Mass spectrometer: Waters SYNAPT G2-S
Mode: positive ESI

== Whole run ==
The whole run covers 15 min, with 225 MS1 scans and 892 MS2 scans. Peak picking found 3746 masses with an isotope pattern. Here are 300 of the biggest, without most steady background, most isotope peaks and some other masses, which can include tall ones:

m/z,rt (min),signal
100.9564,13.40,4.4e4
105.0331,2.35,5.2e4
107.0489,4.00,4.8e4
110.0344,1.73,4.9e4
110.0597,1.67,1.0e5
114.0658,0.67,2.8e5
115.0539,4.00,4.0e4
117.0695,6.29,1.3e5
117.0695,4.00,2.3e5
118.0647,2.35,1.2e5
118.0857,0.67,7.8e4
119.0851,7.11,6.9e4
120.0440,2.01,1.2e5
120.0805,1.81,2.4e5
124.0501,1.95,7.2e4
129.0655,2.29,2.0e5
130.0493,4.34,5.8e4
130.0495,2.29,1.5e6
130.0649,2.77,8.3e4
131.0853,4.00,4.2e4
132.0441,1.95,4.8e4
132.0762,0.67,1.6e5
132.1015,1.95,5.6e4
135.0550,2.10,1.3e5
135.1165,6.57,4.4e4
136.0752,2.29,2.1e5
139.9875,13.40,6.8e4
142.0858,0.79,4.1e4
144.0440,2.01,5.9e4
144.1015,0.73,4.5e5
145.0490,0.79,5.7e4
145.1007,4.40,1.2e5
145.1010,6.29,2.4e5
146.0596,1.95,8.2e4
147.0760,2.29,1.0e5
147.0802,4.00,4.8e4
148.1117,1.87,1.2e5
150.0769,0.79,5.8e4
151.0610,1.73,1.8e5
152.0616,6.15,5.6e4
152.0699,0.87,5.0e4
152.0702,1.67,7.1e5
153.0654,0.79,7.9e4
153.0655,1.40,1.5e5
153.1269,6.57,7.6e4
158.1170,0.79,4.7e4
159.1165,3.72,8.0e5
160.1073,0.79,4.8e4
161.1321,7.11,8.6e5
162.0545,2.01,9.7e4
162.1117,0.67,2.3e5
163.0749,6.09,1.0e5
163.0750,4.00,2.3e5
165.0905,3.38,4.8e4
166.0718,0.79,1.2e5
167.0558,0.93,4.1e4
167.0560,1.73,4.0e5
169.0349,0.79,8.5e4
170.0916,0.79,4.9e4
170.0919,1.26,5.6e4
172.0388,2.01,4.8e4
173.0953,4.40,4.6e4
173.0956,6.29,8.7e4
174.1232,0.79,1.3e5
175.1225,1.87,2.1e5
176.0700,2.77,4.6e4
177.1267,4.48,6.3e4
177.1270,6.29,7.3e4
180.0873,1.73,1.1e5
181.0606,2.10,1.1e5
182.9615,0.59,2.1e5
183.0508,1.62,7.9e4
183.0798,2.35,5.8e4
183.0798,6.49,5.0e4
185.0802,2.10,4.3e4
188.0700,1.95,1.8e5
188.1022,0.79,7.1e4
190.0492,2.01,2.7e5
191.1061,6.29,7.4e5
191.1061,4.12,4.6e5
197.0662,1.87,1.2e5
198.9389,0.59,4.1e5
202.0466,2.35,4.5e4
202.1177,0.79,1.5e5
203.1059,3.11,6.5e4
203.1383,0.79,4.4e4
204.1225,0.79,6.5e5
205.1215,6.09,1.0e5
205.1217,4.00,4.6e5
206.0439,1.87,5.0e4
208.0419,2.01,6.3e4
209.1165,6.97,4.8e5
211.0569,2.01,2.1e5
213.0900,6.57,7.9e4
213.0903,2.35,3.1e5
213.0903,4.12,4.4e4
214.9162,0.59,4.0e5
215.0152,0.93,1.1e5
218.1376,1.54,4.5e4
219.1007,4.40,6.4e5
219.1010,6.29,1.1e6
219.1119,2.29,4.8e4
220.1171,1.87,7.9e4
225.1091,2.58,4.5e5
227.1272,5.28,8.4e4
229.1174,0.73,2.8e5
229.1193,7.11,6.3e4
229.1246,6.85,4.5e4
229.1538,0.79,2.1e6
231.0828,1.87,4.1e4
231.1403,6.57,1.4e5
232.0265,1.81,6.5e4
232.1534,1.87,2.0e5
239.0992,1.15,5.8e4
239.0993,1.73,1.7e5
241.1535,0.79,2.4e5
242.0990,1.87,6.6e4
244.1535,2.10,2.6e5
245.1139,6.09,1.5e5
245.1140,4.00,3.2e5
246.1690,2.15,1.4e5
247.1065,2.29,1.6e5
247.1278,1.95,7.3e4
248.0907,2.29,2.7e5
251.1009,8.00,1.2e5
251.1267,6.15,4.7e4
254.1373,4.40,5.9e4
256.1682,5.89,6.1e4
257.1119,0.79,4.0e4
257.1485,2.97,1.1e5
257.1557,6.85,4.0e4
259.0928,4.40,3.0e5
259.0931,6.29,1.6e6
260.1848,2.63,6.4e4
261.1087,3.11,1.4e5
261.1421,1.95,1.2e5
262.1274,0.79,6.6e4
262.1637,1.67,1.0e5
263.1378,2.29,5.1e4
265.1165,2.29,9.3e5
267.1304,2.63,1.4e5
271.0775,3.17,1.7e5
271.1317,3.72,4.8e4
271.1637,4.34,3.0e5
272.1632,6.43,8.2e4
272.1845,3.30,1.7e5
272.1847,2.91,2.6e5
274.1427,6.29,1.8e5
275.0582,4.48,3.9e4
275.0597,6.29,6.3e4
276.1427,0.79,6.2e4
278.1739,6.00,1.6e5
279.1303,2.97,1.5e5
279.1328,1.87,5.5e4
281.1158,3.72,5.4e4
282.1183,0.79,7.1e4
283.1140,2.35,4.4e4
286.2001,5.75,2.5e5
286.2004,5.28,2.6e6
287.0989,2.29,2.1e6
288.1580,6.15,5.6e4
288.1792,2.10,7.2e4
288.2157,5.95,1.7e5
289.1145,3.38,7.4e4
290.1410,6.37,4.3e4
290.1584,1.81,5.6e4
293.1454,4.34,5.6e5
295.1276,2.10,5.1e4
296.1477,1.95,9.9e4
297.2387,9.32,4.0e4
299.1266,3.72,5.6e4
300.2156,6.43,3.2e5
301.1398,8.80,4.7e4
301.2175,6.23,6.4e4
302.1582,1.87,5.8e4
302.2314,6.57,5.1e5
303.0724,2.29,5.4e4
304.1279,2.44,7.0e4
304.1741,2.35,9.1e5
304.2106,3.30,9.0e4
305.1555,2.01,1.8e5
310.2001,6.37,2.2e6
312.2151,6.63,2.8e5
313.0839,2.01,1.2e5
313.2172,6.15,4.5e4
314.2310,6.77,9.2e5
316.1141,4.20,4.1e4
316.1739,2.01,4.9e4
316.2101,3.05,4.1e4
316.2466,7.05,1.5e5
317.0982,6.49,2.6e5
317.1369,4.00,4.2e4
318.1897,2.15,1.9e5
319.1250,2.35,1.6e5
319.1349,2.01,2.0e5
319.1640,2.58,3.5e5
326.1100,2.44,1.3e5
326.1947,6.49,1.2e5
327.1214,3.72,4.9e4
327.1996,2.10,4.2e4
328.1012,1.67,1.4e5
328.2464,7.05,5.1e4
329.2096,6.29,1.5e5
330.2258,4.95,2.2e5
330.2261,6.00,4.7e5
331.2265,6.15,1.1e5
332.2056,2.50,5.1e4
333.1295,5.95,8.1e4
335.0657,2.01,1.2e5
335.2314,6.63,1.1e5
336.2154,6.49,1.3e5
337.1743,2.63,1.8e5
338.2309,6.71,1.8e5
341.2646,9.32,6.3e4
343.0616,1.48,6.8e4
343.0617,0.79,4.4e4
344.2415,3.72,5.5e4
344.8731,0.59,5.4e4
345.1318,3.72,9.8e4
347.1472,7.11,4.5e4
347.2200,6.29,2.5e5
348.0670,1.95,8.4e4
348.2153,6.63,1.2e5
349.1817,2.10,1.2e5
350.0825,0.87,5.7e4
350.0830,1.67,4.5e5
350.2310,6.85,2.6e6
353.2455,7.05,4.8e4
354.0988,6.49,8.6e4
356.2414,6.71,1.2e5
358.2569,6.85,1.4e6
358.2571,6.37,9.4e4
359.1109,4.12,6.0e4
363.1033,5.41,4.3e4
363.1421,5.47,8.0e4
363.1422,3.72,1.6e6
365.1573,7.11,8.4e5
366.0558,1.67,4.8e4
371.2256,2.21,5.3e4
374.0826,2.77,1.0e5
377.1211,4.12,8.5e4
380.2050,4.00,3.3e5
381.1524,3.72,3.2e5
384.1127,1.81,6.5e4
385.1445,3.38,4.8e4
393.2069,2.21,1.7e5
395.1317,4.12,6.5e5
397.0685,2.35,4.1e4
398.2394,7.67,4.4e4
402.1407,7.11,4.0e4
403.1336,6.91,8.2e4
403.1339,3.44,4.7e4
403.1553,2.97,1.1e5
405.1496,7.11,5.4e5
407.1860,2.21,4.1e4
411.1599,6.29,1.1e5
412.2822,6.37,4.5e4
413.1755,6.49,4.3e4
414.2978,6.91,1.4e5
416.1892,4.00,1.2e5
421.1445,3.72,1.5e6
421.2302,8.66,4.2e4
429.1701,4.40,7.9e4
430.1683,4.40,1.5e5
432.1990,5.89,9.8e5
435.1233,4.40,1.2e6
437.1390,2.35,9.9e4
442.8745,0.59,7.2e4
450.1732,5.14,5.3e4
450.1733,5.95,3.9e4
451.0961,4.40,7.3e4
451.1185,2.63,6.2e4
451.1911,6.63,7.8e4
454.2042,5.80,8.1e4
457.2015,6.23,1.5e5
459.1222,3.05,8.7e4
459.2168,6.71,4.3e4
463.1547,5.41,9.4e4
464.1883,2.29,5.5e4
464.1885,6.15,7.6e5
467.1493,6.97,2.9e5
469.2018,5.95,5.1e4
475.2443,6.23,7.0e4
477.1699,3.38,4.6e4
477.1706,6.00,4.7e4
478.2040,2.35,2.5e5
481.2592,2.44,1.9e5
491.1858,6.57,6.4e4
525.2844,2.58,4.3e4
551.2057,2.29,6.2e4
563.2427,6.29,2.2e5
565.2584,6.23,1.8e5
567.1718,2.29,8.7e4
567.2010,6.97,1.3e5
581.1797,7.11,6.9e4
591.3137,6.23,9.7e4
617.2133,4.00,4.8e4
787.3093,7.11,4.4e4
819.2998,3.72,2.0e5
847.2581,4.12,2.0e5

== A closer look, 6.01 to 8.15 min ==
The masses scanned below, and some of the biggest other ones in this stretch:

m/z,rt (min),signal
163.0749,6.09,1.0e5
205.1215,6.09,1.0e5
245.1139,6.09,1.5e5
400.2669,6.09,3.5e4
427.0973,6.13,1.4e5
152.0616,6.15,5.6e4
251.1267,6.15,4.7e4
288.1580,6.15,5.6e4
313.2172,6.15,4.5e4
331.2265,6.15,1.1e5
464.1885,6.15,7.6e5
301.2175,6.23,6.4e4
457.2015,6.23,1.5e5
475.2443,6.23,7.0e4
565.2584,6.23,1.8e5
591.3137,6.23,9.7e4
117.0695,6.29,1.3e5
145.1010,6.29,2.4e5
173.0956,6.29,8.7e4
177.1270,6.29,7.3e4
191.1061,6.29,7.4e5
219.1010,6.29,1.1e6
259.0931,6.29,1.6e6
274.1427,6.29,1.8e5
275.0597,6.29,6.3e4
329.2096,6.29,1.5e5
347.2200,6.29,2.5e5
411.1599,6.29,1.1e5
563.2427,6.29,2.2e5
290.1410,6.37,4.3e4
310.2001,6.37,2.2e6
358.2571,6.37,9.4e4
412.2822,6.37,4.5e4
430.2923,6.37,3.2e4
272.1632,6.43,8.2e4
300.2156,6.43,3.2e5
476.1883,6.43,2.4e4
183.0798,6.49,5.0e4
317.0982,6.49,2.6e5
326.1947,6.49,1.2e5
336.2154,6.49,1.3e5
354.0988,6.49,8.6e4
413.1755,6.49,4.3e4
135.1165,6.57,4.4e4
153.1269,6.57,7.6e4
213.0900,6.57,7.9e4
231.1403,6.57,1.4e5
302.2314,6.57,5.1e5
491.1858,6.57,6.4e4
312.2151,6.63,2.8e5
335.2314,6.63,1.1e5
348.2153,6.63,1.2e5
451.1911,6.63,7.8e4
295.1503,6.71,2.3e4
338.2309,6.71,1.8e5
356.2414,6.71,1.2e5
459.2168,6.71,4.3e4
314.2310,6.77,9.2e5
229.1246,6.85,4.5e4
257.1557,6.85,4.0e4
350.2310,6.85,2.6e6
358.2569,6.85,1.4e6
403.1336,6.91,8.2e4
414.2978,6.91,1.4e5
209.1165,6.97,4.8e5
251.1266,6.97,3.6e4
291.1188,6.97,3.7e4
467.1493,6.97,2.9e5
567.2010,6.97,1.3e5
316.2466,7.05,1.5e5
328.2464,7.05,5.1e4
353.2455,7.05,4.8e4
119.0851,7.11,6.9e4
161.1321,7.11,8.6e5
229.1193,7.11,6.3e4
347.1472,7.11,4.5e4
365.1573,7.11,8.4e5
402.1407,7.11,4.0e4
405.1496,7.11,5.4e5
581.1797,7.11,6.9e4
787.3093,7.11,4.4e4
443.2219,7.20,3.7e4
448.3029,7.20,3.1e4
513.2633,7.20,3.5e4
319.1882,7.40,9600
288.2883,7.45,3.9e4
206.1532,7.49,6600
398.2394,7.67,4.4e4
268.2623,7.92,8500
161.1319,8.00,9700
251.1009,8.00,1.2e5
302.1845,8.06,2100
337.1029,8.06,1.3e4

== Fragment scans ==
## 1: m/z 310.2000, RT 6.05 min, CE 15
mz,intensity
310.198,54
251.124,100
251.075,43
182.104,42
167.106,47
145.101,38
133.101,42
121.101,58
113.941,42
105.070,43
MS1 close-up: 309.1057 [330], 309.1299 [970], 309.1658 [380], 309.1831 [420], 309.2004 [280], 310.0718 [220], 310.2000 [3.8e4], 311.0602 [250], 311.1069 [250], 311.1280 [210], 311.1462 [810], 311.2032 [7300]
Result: Ion formula probably C17H28NO4+. Some main peaks are unassigned, so the spectrum may be mixed.

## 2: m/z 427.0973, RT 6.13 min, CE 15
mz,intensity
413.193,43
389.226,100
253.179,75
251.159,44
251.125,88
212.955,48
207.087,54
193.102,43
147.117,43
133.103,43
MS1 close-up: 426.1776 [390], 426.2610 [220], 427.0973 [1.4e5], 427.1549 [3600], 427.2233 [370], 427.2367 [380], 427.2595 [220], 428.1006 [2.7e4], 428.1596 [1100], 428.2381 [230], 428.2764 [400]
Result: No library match. No confident formula. Low-mass fragments fit 147.117 C11H15+, 133.103 C10H13+.

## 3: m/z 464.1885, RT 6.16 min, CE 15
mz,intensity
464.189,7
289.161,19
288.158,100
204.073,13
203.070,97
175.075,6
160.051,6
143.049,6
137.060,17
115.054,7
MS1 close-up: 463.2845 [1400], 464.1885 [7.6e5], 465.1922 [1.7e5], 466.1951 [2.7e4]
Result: Ion C23H30NO9+, likely [M+H]+ of C23H29NO9; structure open. Class: Organooxygen compounds.
Ranked candidates for C23H29NO9 [M+H]+: 21% COc1cc(C=CC=CC(=O)N2CCCCC2)ccc1OC1OC(C(=O)O)C(O)C(O)C1O (in silico); 3% COc1ccc(C=CC=CC(=O)N2CCCCC2)cc1OC1OC(C(=O)O)C(O)C(O)C1O (in silico); 76% other
Peak formulas, by exact mass: 115.054: C9H7+; 137.060: C8H9O2+; 143.049: C10H7O+; 175.075: C11H11O2+; 203.070: C12H11O3+; 288.158: C17H22NO3+; 464.189: C23H30NO9+ precursor

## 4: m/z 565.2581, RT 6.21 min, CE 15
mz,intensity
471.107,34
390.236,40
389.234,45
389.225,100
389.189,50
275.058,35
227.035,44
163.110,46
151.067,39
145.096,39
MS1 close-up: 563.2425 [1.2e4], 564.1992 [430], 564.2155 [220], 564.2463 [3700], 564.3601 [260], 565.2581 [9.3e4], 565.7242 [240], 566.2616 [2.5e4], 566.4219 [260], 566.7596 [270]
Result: Ion formula probably C27H42NaO11+. This scan alone may not settle the call.

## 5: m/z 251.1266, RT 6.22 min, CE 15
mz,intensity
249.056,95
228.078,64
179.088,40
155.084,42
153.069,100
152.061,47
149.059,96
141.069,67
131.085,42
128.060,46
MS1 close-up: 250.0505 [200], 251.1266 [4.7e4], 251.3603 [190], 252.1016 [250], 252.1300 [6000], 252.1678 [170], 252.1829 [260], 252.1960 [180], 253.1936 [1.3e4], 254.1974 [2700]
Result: Ion formula probably C14H19O4+. This scan alone may not settle the call. Some main peaks are unassigned, so the spectrum may be mixed.

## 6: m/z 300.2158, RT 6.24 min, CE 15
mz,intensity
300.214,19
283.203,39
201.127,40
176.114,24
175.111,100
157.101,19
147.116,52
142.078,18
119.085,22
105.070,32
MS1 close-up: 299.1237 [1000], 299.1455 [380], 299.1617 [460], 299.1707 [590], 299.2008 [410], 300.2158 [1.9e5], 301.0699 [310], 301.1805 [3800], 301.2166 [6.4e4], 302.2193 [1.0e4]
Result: Ion formula probably C16H30NO4+. This scan alone may not settle the call.
Peak formulas, by exact mass: 105.070: C8H9+; 119.085: C9H11+; 147.116: C11H15+; 157.101: C12H13+; 201.127: C14H17O+; 300.214: C16H30NO4+ precursor

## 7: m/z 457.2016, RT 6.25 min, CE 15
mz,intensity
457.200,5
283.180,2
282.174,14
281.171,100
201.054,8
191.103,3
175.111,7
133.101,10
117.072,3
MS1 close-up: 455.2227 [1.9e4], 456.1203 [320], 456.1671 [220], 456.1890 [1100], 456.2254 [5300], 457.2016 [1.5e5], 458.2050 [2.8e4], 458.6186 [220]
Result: Reads as metal adduct ion.

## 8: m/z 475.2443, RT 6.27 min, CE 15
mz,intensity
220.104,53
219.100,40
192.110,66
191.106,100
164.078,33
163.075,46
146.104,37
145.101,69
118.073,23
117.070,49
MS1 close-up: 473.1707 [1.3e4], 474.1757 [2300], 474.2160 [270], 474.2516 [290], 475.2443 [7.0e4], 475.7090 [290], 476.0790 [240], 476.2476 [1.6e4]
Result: Ion C22H39N2O7S+, likely [M+H]+ of C22H38N2O7S; structure open. This scan alone may not settle the call.
Ranked candidates for C22H38N2O7S [M+H]+: 12% CCCCCC=CC(CC(=O)OC(CC(=O)[O-])C[N+](C)(C)C)SCC(NC(C)=O)C(=O)O (in silico); 88% other
Peak formulas, by exact mass: 117.070: C9H9+; 145.101: C11H13+; 163.075: C10H11O2+; 191.106: C12H15O2+; 219.100: C13H15O3+

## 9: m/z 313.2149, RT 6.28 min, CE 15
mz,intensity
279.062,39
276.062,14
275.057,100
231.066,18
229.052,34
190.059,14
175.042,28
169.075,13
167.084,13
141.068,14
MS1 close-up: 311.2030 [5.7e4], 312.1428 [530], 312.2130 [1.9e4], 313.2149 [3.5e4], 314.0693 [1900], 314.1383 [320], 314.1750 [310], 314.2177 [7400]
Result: Ion formula probably C21H29O2+. This scan alone may not settle the call. Some main peaks are unassigned, so the spectrum may be mixed.

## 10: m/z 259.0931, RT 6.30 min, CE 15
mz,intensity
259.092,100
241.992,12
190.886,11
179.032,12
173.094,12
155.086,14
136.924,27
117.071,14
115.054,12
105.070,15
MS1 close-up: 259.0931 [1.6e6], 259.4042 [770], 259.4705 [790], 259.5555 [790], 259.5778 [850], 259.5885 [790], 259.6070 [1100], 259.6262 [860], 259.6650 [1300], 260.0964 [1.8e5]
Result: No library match. No confident formula. Precursor loses C3H2O3 to 173.094. Low-mass fragments fit 117.071 C9H9+, 105.070 C8H9+.

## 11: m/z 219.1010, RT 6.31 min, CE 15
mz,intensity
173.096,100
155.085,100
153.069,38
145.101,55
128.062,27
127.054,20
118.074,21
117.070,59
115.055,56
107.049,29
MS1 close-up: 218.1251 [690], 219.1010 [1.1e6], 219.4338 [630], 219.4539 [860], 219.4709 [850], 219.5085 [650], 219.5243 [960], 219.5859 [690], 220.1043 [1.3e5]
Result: Ion formula C13H15O3+; adduct and structure open.
Peak formulas, by exact mass: 107.049: C7H7O+; 115.055: C9H7+; 117.070: C9H9+; 127.054: C10H7+; 145.101: C11H13+; 153.069: C12H9+; 155.085: C12H11+; 173.096: C12H13O+

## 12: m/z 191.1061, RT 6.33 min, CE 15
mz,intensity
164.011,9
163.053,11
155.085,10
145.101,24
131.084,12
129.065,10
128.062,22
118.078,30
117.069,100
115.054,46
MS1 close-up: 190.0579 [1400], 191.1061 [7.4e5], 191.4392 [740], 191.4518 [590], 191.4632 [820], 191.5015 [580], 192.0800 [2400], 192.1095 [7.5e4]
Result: Ion formula C12H15O2+; adduct and structure open.
Ranked candidates for C12H14O2 [M+H]+: 32% Ligustilide, CCCC=C1OC(=O)C2=C1CCC=C2; 68% other
Peak formulas, by exact mass: 115.054: C9H7+; 117.069: C9H9+; 145.101: C11H13+; 155.085: C12H11+

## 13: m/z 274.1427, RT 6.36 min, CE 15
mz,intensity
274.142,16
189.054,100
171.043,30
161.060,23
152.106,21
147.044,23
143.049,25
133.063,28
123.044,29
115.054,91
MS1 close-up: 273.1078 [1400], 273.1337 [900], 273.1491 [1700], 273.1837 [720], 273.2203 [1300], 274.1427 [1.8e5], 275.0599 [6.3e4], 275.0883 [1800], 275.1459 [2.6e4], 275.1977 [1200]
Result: Tentatively O=C(C=CC=Cc1ccc(O)c(O)c1)N1CCCCC1 (C16H19NO3, [M+H]+).
Ranked candidates for C16H19NO3 [M+H]+: 63% O=C(C=CC=Cc1ccc(O)c(O)c1)N1CCCCC1; 3% O=C(C=CC=Cc1cccc(O)c1O)N1CCCCC1 (in silico); 34% other
Peak formulas, by exact mass: 115.054: C9H7+; 123.044: C7H7O2+; 143.049: C10H7O+; 147.044: C9H7O2+; 152.106: C9H14NO+; 161.060: C10H9O2+; 171.043: C11H7O2+; 189.054: C11H9O3+; 274.142: C16H20NO3+ precursor

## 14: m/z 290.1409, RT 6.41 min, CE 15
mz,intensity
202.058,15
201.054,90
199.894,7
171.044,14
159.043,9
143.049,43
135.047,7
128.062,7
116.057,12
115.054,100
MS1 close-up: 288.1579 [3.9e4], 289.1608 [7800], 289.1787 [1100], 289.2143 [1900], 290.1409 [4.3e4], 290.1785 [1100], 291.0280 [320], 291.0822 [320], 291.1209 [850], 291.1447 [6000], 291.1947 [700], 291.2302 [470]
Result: Ion formula probably C16H20NO4+. This scan alone may not settle the call.
Peak formulas, by exact mass: 115.054: C9H7+; 143.049: C10H7O+; 171.044: C11H7O2+; 201.054: C12H9O3+

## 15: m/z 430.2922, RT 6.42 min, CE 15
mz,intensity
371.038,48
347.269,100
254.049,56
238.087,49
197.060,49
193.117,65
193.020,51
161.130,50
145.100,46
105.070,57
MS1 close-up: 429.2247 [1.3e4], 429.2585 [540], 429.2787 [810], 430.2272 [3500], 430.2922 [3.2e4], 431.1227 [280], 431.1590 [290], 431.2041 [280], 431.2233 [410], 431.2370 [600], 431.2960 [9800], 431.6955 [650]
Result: Ion formula probably C26H40NO4+. Another ion of the same compound would help confirm this. Some main peaks are unassigned, so the spectrum may be mixed.

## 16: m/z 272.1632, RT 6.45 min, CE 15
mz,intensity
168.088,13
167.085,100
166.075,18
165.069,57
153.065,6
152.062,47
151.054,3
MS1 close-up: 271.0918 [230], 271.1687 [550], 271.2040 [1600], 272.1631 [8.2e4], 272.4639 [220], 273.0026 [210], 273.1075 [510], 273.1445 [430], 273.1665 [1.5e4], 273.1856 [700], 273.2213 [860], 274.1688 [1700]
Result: [M+H]+, C17H21NO2, C[N+](C)([O-])CCOC(c1ccccc1)c1ccccc1, Diphenhydramine-N-oxide [level 2].
Peak formulas, by exact mass: 167.085: C13H11+

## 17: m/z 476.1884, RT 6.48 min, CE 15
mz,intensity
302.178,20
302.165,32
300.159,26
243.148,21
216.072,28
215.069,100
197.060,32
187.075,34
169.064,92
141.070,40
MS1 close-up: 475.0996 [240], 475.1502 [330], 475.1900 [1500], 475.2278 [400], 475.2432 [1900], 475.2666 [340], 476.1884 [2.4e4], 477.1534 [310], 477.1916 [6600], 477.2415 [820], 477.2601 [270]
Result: Ion formula probably C24H30NO9+.
Peak formulas, by exact mass: 141.070: C11H9+; 169.064: C12H9O+; 187.075: C12H11O2+; 197.060: C13H9O2+; 215.069: C13H11O3+; 300.159: C18H22NO3+; 302.178: C18H24NO3+

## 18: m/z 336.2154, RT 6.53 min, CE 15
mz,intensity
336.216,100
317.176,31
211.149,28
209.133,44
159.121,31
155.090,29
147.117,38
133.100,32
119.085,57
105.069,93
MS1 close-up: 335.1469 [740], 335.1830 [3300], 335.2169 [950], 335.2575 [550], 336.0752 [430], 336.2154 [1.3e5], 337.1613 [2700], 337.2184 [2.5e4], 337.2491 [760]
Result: Ion formula probably C19H30NO4+. This scan alone may not settle the call.
Peak formulas, by exact mass: 105.069: C8H9+; 119.085: C9H11+; 133.100: C10H13+; 147.117: C11H15+; 209.133: C16H17+; 211.149: C16H19+; 336.216: C19H30NO4+ precursor

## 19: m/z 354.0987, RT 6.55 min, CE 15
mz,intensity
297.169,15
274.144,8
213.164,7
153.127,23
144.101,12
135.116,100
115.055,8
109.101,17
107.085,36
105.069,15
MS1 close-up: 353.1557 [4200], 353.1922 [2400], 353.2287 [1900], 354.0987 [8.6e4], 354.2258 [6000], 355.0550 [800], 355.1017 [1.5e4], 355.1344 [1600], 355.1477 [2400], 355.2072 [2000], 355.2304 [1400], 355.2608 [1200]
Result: Ion C16H20NO6S+, likely [M+H]+ of C16H19NO6S; structure open. This scan alone may not settle the call.
Peak formulas, by exact mass: 105.069: C8H9+; 107.085: C8H11+; 109.101: C8H13+; 115.055: C9H7+; 135.116: C10H15+; 144.101: C7H14NO2+; 153.127: C10H17O+; 274.144: C16H20NO3+

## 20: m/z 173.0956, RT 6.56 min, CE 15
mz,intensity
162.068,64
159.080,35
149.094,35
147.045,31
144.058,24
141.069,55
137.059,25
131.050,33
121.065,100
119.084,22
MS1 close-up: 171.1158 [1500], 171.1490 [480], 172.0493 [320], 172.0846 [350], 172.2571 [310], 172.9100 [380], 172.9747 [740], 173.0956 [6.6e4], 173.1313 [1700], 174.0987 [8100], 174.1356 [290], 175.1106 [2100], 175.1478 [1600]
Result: This mass peaks at the same time as that of scan 11, which has this ion among its fragments, so it may be a piece formed before the scan. Without that clue: Ion formula probably C12H13O+.
Peak formulas, by exact mass: 121.065: C8H9O+; 131.050: C9H7O+; 141.069: C11H9+; 159.080: C11H11O+

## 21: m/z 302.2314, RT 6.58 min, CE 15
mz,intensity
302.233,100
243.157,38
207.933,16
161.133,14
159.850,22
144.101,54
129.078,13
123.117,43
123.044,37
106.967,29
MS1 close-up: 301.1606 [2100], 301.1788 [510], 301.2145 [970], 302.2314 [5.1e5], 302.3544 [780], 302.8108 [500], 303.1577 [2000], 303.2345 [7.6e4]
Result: Ion formula probably C16H32NO4+. This scan alone may not settle the call.

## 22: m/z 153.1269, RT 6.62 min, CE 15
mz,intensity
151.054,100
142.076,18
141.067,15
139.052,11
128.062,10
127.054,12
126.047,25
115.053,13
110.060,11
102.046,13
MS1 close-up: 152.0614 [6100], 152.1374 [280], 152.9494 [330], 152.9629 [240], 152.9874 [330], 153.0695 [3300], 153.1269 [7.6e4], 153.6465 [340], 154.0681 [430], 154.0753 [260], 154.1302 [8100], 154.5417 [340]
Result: Elutes with scan 19, which has this ion among its fragments, so it may be a piece broken off in the ion source. Going by this scan only: Ion formula probably C10H17O+. This scan alone may not settle the call.

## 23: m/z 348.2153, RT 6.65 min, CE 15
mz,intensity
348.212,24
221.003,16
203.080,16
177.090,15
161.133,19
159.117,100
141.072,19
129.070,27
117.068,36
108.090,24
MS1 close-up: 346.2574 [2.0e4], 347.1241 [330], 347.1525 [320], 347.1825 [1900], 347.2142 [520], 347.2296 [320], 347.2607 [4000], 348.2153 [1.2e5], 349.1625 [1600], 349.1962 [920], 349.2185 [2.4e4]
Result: Ion formula probably C20H30NO4+.

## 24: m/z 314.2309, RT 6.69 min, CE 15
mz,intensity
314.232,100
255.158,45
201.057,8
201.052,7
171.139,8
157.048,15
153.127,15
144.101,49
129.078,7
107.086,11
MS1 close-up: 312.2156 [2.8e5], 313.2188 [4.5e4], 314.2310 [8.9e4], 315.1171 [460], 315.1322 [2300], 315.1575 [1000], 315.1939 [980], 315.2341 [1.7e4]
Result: Ion formula C17H32NO4+; adduct and structure open. Class: Fatty Acyls.
Peak formulas, by exact mass: 107.086: C8H11+; 144.101: C7H14NO2+; 153.127: C10H17O+; 171.139: C10H19O2+; 255.158: C14H23O4+; 314.232: C17H32NO4+ precursor

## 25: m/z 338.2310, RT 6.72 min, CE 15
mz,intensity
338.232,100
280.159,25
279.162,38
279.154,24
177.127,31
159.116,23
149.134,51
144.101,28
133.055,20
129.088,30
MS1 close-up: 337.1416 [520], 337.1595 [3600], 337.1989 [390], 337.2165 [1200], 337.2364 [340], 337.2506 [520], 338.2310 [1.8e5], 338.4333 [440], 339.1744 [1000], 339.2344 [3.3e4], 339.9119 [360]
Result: Ion formula probably C19H32NO4+.
Peak formulas, by exact mass: 144.101: C7H14NO2+; 149.134: C11H17+; 159.116: C12H15+; 177.127: C12H17O+; 279.162: C16H23O4+; 338.232: C19H32NO4+ precursor

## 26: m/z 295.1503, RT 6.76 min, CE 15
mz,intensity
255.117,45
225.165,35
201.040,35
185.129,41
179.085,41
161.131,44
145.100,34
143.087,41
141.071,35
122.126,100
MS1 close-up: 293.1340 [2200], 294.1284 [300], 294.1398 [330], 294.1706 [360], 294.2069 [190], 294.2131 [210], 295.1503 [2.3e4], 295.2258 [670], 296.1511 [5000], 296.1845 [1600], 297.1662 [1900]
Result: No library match. No confident formula. Low-mass fragments fit 143.087 C11H11+, 141.071 C11H9+.

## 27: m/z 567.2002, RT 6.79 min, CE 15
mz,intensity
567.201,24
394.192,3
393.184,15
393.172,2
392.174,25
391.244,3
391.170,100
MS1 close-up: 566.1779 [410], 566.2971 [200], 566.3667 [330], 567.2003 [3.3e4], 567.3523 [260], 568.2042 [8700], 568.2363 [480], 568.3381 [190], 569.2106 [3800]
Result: Ion C25H36NaO13+, likely [M+Na]+ of C25H36O13; structure open. This scan alone may not settle the call.
Peak formulas, by exact mass: 391.170: C19H28NaO7+; 567.201: C25H36NaO13+ precursor

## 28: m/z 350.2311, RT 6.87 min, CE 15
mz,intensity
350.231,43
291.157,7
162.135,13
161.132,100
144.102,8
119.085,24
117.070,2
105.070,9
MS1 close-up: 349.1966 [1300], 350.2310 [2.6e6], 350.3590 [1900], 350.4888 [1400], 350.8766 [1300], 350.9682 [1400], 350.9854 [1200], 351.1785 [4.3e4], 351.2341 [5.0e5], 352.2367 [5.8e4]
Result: Ion formula C20H32NO4+; adduct and structure open.
Peak formulas, by exact mass: 105.070: C8H9+; 119.085: C9H11+; 144.102: C7H14NO2+; 161.132: C12H17+; 350.231: C20H32NO4+ precursor

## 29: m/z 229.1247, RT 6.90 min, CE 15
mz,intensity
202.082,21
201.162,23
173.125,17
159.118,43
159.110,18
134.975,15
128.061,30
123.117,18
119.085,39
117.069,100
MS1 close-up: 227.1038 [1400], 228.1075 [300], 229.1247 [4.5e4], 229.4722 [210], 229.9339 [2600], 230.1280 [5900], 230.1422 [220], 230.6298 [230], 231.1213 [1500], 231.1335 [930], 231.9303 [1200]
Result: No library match. Ranked ion formulas (unconfirmed): C12H21O2S+, score 0.13. Low-mass fragments fit 159.118 C12H15+, 123.117 C9H15+.

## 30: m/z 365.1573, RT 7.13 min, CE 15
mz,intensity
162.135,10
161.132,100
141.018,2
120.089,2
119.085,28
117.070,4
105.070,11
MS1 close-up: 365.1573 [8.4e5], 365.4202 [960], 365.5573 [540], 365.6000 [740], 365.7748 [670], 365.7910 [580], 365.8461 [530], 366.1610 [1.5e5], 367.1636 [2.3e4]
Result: Ion C19H25O7+, likely [M+H]+ of C19H24O7; structure open.
Ranked candidates: 25% CC(C)Cc1ccc(C(C)C(=O)OCC(O)C2OC(=O)C(O)=C2O)cc1 as [M+H]+; 18% CC(C)Cc1ccc(C(C)C(=O)OC2OC(C(=O)O)C(O)C(O)C2O)cc1 as [M+H-H2O]+; 7% CC(C)Cc1ccc(C(C)C(=O)OC2C(=O)C(=O)OC2C(O)CO)cc1 as [M+H]+; 50% other
Peak formulas, by exact mass: 105.070: C8H9+; 117.070: C9H9+; 119.085: C9H11+; 161.132: C12H17+

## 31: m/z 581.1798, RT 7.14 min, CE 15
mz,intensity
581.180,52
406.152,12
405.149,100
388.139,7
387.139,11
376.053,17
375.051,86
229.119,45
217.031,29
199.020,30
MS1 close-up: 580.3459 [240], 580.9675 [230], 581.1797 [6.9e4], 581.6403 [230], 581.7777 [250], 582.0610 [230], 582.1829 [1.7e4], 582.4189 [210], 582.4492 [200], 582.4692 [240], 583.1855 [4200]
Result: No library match. Ranked ion formulas (unconfirmed): C26H33N2O11S+, score 0.22. Precursor loses C6H8O6 to 405.149.

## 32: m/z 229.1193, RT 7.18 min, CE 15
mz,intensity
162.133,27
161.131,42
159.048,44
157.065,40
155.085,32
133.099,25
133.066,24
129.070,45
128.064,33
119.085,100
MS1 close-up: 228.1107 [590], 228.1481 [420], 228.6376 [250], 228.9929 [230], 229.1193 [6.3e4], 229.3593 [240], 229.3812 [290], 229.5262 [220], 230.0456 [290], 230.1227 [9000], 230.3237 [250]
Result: Ion formula C13H18NaO2+; adduct and structure open. Another ion of the same compound would help confirm this.

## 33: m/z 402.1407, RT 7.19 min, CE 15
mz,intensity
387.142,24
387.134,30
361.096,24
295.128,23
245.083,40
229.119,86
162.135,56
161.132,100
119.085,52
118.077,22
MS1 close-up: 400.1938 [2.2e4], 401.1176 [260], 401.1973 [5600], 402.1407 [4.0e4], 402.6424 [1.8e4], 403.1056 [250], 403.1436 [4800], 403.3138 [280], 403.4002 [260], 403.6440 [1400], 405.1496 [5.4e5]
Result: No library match. No confident formula.

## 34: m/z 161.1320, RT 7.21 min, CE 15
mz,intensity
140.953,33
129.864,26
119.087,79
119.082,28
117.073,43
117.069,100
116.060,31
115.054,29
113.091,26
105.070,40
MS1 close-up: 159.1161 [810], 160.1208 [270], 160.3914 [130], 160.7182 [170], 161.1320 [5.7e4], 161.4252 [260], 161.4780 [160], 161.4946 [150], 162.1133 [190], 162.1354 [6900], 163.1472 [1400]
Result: Comes out with scan 30, which has this ion among its fragments, so it may be a piece broken off in the ion source. Without that clue: Ion formula probably C12H17+. Possibly formed in the source. Some main peaks are unassigned, so the spectrum may be mixed.

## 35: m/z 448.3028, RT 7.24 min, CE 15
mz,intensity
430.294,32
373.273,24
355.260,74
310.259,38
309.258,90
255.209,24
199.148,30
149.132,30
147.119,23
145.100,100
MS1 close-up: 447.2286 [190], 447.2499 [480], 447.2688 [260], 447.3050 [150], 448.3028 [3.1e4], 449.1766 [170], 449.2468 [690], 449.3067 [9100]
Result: Ion C26H42NO5+, likely [M+H]+ of C26H41NO5; structure open. Class: Steroids and steroid derivatives.
Ranked candidates for C26H41NO5 [M+H]+: 12% CC(CCC(=O)NCC(=O)O)C1CCC2C3CCC4CC(O)CCC4(C)C3CC(=O)C12C (in silico); 88% other
Peak formulas, by exact mass: 149.132: C11H17+; 199.148: C15H19+; 255.209: C19H27+; 309.258: C23H33+; 355.260: C24H35O2+; 373.273: C24H37O3+; 430.294: C26H40NO4+

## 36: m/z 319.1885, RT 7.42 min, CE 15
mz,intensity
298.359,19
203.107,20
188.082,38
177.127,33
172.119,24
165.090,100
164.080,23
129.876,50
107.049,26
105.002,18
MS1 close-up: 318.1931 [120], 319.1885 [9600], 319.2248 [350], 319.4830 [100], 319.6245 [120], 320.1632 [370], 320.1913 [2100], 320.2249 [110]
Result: Ion formula probably C19H27O4+. Another ion of the same compound would help confirm this. Some main peaks are unassigned, so the spectrum may be mixed.

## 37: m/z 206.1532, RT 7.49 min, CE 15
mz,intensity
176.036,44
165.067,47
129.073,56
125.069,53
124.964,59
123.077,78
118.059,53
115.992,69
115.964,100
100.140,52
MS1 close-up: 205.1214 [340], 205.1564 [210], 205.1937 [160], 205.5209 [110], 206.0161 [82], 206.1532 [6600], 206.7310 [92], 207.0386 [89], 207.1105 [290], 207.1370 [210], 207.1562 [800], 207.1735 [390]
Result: Ion formula probably C13H20NO+. This scan alone may not settle the call. Some main peaks are unassigned, so the spectrum may be mixed.

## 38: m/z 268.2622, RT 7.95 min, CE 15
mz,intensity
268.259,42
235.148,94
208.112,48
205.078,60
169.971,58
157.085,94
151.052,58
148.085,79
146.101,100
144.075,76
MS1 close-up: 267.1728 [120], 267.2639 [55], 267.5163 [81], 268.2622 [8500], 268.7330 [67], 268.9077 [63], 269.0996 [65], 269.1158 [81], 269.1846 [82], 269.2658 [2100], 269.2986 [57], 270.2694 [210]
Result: Ion formula probably C17H34NO+. Possibly formed in the source. Some main peaks are unassigned, so the spectrum may be mixed.

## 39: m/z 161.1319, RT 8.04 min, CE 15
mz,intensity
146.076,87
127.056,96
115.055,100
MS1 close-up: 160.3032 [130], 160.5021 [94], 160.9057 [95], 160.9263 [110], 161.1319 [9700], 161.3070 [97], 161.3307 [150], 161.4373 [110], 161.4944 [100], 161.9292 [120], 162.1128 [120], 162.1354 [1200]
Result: Ion formula probably C12H17+. Possibly formed in the source. Some main peaks are unassigned, so the spectrum may be mixed.

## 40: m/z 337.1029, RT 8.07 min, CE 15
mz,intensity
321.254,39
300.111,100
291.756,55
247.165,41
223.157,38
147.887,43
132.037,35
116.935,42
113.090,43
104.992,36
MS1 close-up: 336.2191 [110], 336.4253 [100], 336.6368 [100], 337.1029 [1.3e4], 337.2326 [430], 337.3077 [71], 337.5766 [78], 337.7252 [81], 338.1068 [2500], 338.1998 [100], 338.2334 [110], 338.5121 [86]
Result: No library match. No confident formula.

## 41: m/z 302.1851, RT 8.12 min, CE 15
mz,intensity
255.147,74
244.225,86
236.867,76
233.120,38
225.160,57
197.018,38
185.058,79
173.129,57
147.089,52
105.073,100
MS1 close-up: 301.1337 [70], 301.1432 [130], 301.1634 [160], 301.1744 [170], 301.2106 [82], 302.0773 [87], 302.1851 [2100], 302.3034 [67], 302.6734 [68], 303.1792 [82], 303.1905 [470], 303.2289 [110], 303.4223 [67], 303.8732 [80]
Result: Ion formula C17H24N3O2+; adduct and structure open. This scan alone may not settle the call. Some main peaks are unassigned, so the spectrum may be mixed.

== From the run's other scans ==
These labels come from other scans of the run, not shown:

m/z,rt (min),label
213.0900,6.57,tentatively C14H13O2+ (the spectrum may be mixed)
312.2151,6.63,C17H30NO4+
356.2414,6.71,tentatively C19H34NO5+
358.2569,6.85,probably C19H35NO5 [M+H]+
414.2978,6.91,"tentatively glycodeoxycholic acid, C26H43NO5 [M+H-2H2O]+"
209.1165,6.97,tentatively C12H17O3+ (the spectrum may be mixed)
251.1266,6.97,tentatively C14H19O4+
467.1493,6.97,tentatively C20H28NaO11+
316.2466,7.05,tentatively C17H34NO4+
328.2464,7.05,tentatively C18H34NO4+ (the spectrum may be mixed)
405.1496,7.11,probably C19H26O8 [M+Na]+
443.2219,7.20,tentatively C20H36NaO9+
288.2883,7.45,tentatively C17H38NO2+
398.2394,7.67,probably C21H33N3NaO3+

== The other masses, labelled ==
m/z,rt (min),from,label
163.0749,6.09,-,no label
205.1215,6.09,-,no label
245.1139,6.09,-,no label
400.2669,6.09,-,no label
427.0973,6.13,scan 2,no label
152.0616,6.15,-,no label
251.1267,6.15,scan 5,tentatively C14H19O4+ (the spectrum may be mixed)
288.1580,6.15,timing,probably an in-source fragment of the molecule that gives 464.1885 (C23H29NO9)
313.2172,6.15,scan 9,tentatively C21H29O2+ (the spectrum may be mixed)
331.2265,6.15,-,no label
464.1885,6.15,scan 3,probably C23H29NO9 [M+H]+
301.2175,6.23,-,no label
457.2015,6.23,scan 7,probably a metal adduct ion
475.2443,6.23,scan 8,probably C22H38N2O7S [M+H]+
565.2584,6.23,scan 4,tentatively C27H42NaO11+
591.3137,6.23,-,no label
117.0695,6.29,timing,probably an in-source fragment of the molecule that gives 475.2443 (C22H38N2O7S)
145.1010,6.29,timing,probably an in-source fragment of the molecule that gives 310.2001 (tentatively C17H28NO4+)
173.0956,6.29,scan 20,tentatively C12H13O+
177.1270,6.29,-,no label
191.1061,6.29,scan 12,C12H15O2+
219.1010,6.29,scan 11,C13H15O3+
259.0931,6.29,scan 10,no label
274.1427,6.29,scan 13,"tentatively O=C(C=CC=Cc1ccc(O)c(O)c1)N1CCCCC1, C16H19NO3 [M+H]+"
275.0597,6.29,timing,probably an in-source fragment of the molecule that gives 565.2584 (tentatively C27H42NaO11+)
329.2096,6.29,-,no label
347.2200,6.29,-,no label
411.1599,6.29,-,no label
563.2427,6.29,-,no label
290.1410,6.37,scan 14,tentatively C16H20NO4+
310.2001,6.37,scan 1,tentatively C17H28NO4+ (the spectrum may be mixed)
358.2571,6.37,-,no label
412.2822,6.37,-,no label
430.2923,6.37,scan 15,tentatively C26H40NO4+ (the spectrum may be mixed)
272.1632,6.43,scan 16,"putatively Diphenhydramine-N-oxide, C17H21NO2 [M+H]+"
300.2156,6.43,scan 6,tentatively C16H30NO4+
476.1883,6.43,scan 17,tentatively C24H30NO9+
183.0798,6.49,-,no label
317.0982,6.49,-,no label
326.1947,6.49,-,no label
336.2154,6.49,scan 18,tentatively C19H30NO4+
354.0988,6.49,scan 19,probably C16H19NO6S [M+H]+
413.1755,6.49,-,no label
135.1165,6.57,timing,probably an in-source fragment of the molecule that gives 354.0988 (C16H19NO6S)
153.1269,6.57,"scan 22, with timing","C10H17O+, probably an in-source fragment of the molecule that gives 354.0988 (C16H19NO6S)"
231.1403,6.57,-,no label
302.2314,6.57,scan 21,tentatively C16H32NO4+
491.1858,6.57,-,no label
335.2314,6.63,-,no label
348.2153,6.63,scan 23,tentatively C20H30NO4+
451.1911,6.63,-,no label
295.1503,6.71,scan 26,no label
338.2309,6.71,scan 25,tentatively C19H32NO4+
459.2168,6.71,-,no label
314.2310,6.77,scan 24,C17H32NO4+
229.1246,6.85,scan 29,no label
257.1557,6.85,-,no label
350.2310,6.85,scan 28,C20H32NO4+
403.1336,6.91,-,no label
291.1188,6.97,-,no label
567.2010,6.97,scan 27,probably C25H36O13 [M+Na]+
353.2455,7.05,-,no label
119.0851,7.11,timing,probably an in-source fragment of the molecule that gives 365.1573 (C19H24O7)
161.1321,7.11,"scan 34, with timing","C12H17+, probably an in-source fragment of the molecule that gives 365.1573 (C19H24O7)"
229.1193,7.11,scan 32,probably C13H18NaO2+
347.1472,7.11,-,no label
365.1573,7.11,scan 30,probably C19H24O7 [M+H]+
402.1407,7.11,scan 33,no label
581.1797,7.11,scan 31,no label
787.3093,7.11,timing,probably [2M+Na]+ of the molecule that gives 405.1496 (C19H26O8)
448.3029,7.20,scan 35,probably C26H41NO5 [M+H]+
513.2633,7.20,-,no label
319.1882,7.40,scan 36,tentatively C19H27O4+ (the spectrum may be mixed)
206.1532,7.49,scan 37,tentatively C13H20NO+ (the spectrum may be mixed)
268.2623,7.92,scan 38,tentatively C17H34NO+ (the spectrum may be mixed)
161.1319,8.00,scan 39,tentatively C12H17+ (the spectrum may be mixed)
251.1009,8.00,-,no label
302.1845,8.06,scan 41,probably C17H24N3O2+ (the spectrum may be mixed)
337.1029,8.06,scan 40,no label

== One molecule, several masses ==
- At 6.15 min, 2 masses probably come from one molecule, C23H29NO9: 464.1885 [M+H]+ and 288.1580 fragment.
- At 6.23 min, 2 masses probably come from one molecule, C22H38N2O7S: 475.2443 [M+H]+ and 117.0695 fragment.
- At 6.49 min, 3 masses probably come from one molecule, C16H19NO6S: 354.0988 [M+H]+, 135.1165 fragment and 153.1269 fragment.
- At 7.11 min, 3 masses probably come from one molecule, C19H24O7: 365.1573 [M+H]+, 119.0851 fragment and 161.1321 fragment.
- At 7.11 min, 2 masses probably come from one molecule, C19H26O8: 405.1496 [M+Na]+ and 787.3093 [2M+Na]+.